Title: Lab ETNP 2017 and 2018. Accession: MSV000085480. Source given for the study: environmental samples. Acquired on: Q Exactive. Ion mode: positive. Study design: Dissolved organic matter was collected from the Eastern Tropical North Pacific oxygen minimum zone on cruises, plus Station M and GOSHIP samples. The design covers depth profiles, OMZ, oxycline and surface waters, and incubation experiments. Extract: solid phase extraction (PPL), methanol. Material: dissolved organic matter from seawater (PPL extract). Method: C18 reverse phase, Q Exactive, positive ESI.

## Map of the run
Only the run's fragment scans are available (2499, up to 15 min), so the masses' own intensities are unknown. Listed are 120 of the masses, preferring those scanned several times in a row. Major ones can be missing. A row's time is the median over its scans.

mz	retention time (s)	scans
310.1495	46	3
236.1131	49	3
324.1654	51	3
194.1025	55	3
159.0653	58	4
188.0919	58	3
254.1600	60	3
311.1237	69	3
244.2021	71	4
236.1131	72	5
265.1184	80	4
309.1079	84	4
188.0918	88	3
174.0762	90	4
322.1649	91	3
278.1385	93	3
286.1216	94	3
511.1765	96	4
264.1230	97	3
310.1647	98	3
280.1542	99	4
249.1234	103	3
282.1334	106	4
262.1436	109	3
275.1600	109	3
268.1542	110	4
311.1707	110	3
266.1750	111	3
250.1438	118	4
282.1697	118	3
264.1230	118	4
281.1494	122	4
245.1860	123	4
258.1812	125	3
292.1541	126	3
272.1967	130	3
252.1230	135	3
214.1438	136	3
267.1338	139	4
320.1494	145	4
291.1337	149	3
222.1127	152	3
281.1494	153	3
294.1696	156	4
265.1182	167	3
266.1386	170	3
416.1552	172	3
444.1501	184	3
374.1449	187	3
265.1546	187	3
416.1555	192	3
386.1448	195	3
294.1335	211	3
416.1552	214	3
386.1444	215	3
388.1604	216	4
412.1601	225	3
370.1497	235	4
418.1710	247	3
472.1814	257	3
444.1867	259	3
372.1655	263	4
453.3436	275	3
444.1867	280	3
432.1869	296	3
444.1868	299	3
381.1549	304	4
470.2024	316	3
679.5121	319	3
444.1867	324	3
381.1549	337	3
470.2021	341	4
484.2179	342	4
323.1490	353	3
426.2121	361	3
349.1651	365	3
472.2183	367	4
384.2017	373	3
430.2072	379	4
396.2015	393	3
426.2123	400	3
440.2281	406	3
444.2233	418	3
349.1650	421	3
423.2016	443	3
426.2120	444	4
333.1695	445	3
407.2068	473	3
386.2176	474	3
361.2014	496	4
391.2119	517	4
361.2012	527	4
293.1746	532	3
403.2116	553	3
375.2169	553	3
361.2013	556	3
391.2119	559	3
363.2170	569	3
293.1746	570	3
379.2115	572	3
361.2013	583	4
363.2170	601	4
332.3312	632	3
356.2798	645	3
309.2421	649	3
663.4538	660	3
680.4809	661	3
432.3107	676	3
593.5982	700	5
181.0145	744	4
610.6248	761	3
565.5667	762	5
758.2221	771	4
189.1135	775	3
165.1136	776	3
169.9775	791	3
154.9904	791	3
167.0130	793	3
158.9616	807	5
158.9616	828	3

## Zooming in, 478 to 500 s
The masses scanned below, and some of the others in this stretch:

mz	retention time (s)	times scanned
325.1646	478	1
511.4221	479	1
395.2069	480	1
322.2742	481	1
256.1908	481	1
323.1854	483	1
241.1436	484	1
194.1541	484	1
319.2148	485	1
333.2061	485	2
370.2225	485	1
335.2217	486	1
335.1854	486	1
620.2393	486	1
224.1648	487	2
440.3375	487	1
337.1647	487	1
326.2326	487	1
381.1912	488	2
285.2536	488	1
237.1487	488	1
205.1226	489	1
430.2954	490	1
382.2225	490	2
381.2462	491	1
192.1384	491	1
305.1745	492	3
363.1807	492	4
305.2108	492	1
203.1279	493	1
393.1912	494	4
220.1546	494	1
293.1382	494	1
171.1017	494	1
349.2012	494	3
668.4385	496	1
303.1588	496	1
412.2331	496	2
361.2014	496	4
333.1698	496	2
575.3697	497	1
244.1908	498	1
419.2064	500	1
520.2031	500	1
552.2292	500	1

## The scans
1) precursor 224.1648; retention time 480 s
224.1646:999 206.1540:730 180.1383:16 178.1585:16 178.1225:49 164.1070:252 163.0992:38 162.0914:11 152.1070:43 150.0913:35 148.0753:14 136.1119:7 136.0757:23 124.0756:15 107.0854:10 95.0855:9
Composition C13H22NO2+; not identified further.

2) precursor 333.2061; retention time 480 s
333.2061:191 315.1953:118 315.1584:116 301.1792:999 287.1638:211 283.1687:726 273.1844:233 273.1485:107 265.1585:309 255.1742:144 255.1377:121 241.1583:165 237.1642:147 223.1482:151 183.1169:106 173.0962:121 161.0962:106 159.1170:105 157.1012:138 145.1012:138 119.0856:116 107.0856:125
Composition C20H29O4+; not identified further.

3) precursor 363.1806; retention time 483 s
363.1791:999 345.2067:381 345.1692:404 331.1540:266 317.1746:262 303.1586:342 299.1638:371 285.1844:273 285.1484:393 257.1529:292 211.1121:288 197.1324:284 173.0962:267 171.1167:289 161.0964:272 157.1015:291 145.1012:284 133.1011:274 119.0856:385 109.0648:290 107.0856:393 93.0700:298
Composition C20H27O6+; not identified further.

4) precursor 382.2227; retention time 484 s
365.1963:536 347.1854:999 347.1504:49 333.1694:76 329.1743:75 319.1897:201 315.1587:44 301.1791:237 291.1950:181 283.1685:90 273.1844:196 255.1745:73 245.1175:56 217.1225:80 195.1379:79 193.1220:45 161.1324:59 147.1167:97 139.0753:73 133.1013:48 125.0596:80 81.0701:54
C20H32NO6+; most likely C20H28O6 as [M+NH4]+. No structure assigned.

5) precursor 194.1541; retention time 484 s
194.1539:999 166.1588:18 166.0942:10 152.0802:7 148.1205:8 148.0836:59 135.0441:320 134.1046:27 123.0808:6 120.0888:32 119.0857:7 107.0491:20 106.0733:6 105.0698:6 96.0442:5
Tentative composition C12H20NO+.

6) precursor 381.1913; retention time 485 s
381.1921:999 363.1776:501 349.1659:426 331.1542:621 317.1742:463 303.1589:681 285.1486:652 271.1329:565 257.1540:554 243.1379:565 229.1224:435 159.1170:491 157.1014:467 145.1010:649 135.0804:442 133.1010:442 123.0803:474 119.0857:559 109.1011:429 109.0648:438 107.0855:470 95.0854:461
C20H29O7+; most likely C20H28O7 as [M+H]+. No structure assigned.

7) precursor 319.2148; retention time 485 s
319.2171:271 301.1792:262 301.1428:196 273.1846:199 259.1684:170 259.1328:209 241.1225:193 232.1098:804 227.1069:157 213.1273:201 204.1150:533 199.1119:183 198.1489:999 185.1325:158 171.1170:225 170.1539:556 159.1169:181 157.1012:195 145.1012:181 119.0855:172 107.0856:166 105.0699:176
By mass alone: 171.1170 C13H15+, 170.1539 C10H20NO+, 159.1169 C12H15+, 157.1012 C12H13+, 105.0699 C8H9+.

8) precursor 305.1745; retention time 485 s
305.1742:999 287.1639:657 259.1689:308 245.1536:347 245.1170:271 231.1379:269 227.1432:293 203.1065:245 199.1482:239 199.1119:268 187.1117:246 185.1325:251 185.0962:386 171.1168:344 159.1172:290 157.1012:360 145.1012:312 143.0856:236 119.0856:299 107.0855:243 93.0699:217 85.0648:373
Composition C18H25O4+; not identified further.

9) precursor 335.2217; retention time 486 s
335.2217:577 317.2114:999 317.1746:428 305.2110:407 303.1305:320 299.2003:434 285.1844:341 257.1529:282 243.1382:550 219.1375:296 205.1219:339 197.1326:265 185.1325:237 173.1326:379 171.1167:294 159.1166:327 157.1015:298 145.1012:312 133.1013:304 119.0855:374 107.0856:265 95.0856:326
Composition C20H31O4+; not identified further.

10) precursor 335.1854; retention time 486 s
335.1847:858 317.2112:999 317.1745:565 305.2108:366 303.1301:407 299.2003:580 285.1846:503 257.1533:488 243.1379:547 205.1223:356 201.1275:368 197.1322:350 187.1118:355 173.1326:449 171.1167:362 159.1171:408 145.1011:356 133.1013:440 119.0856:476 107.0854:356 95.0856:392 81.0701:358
Mass differences fit H2O to 317.1745, C6H10O5 to 173.1326. Composition C19H27O5+; not identified further.

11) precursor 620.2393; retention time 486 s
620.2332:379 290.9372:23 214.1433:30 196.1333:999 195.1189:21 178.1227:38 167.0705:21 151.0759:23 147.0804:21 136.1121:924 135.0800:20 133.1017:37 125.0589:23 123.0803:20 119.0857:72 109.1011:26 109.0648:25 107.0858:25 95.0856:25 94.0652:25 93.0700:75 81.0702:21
By mass alone: 136.1121 C9H14N+, 119.0857 C9H11+, 93.0700 C7H9+. Tentative formulas, best first: C23H42NO18+ 0.77; C36H34N3O7+ 0.16.

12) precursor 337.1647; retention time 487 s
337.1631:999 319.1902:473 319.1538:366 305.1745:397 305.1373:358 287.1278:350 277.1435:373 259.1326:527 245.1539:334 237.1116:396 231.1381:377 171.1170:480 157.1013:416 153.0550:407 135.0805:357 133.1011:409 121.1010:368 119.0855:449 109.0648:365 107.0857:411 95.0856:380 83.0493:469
Mass differences fit H2O to 319.1538, CH4O to 305.1373, C2H4O2 to 277.1435, C6H12O6 to 157.1013. C18H25O6+; most likely C18H24O6 as [M+H]+. No structure assigned.

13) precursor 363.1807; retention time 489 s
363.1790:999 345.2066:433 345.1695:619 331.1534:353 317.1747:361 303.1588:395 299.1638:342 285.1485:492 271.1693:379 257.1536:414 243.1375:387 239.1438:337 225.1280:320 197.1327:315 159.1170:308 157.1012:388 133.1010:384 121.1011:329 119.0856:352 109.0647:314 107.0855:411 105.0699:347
Mass differences fit H2O to 345.1695, CH4O to 331.1534, CH2O2 to 317.1747, C2H4O2 to 303.1588. C20H27O6+; most likely C20H26O6 as [M+H]+. No structure assigned.

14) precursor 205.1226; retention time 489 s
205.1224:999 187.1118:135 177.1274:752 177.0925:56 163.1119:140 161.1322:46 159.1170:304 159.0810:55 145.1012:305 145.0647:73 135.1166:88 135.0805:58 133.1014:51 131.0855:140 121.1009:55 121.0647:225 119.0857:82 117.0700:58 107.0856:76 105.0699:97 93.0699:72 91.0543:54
Composition C13H17O2+; not identified further.

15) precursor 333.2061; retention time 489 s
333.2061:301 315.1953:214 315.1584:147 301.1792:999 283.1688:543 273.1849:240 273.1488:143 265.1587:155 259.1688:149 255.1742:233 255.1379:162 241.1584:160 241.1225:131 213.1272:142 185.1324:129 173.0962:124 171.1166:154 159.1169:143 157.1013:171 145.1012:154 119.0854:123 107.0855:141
Composition C20H29O4+; not identified further.

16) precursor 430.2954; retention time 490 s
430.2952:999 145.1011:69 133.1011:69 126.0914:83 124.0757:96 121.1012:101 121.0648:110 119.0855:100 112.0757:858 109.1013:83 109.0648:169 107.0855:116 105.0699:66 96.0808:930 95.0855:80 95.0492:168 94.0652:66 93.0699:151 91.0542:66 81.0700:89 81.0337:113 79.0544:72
Composition C26H40NO4+; not identified further.

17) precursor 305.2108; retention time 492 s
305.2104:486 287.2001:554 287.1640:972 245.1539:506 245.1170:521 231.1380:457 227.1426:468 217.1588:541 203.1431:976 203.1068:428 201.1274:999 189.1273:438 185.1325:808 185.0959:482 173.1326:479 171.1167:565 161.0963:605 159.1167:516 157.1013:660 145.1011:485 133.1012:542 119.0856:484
Composition C19H29O3+; not identified further.

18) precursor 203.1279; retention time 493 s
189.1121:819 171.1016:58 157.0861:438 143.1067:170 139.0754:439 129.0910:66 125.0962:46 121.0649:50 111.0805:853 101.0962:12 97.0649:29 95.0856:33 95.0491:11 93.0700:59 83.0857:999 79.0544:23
C10H19O4+; most likely C10H18O4 as [M+H]+. No structure assigned. Class: Fatty Acyls.
Structure candidates for C10H18O4 [M+H]+, most likely first:
- 8-ethoxy-8-oxooctanoic acid, CCOC(=O)CCCCCCC(=O)O 0.18
- Dimethyl suberate, COC(=O)CCCCCCC(=O)OC 0.13
- Sebacic acid, O=C(O)CCCCCCCCC(=O)O 0.09
- COC(=O)CCCCCCCC(=O)O 0.08
- something else 0.52

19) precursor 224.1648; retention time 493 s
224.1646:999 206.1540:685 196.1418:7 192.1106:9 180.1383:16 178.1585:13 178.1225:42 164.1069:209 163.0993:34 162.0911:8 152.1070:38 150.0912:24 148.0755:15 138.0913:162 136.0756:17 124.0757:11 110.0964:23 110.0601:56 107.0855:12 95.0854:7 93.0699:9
C13H22NO2+; most likely C13H21NO2 as [M+H]+. No structure assigned.

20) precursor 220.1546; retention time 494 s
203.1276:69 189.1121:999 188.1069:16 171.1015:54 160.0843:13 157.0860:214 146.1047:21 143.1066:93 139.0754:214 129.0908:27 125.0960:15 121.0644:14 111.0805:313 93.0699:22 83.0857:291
Appears at about the same time as scan 18, and together they fit one molecule, C10H18O4, as [M+H]+ there and [M+NH4]+ here. That would make the ion C10H22NO4+.
Structure candidates for C10H18O4 [M+NH4]+, most likely first:
- Dimethyl suberate, COC(=O)CCCCCCC(=O)OC 0.43
- COC(=O)CCCCCCCC(=O)O 0.04
- Sebacic acid, O=C(O)CCCCCCCCC(=O)O 0.03
- something else 0.50

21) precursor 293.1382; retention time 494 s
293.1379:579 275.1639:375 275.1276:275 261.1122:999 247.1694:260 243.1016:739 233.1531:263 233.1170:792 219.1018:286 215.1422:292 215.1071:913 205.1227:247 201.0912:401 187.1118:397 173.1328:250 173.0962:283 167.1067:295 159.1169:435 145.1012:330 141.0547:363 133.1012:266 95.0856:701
Composition C16H21O5+; not identified further.

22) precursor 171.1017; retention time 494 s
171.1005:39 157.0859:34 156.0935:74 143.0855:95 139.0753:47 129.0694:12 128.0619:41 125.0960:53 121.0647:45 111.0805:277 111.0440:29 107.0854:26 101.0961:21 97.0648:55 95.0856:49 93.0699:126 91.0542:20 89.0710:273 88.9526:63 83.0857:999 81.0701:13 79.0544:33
Composition C9H15O3+; not identified further.

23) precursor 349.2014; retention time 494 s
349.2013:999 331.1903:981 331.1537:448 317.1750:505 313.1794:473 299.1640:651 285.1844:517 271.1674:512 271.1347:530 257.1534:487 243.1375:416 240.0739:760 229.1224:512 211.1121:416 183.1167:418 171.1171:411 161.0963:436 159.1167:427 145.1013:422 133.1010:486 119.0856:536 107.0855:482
Mass differences fit H2O to 331.1903, CH4O to 317.1750, 2 H2O to 313.1794, CH2O2 + H2O to 285.1844. C20H29O5+; most likely C20H28O5 as [M+H]+. No structure assigned.

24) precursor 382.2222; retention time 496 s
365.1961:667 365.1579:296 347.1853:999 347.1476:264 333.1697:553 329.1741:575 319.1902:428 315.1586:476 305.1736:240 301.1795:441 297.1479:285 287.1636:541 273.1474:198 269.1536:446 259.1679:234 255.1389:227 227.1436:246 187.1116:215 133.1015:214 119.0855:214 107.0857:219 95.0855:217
C20H32NO6+; most likely C20H28O6 as [M+NH4]+. No structure assigned.

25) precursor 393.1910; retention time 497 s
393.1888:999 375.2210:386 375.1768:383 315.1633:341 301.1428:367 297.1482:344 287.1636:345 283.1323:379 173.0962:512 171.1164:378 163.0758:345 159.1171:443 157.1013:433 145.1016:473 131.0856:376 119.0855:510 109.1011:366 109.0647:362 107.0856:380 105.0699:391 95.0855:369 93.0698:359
Composition C21H29O7+; not identified further.

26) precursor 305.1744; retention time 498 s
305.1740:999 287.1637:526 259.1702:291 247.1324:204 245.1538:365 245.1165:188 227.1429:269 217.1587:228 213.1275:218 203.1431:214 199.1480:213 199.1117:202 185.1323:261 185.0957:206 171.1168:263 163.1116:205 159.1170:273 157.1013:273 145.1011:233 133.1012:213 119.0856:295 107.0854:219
Composition C18H25O4+; not identified further.

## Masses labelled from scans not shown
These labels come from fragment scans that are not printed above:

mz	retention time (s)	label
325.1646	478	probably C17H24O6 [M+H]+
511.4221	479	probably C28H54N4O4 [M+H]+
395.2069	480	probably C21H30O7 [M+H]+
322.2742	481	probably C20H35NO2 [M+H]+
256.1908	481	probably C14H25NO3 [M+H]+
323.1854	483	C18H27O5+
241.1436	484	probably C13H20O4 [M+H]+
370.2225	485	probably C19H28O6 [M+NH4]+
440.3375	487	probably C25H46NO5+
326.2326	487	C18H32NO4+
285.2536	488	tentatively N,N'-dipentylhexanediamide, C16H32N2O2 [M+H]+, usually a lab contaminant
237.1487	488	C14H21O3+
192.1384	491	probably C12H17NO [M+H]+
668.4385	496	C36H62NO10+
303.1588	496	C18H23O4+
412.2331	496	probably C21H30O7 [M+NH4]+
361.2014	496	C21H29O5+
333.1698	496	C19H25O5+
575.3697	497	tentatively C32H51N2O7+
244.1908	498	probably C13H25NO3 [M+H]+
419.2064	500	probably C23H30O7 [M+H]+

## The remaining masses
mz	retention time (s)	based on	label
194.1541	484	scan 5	tentatively C12H20NO+
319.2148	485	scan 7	unlabelled
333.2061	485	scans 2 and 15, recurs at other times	C20H29O4+ (perhaps background, or a peak's tail)
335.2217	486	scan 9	C20H31O4+
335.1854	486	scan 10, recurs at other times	C19H27O5+ (perhaps background, or a peak's tail)
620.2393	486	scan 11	unlabelled
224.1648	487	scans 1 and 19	probably C13H21NO2 [M+H]+
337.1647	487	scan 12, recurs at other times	probably C18H24O6 [M+H]+ (perhaps background, or a peak's tail)
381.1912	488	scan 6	probably C20H28O7 [M+H]+
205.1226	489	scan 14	C13H17O2+
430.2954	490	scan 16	C26H40NO4+
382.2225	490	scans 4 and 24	probably C20H28O6 [M+NH4]+
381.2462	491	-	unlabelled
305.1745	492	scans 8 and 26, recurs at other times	C18H25O4+ (perhaps background, or a peak's tail)
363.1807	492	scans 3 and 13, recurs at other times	probably C20H26O6 [M+H]+ (perhaps background, or a peak's tail)
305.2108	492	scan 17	C19H29O3+
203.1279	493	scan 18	probably C10H18O4 [M+H]+
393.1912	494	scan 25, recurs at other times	C21H29O7+ (perhaps background, or a peak's tail)
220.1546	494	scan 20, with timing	probably [M+NH4]+ of the molecule that gives 203.1279 (C10H18O4)
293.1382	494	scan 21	C16H21O5+
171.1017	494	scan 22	C9H15O3+
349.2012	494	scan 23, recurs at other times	probably C20H28O5 [M+H]+ (perhaps background, or a peak's tail)
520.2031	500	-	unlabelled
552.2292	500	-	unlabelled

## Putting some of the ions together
- At 493 s, 2 masses probably come from one molecule, C10H18O4: 203.1279 [M+H]+ and 220.1546 [M+NH4]+.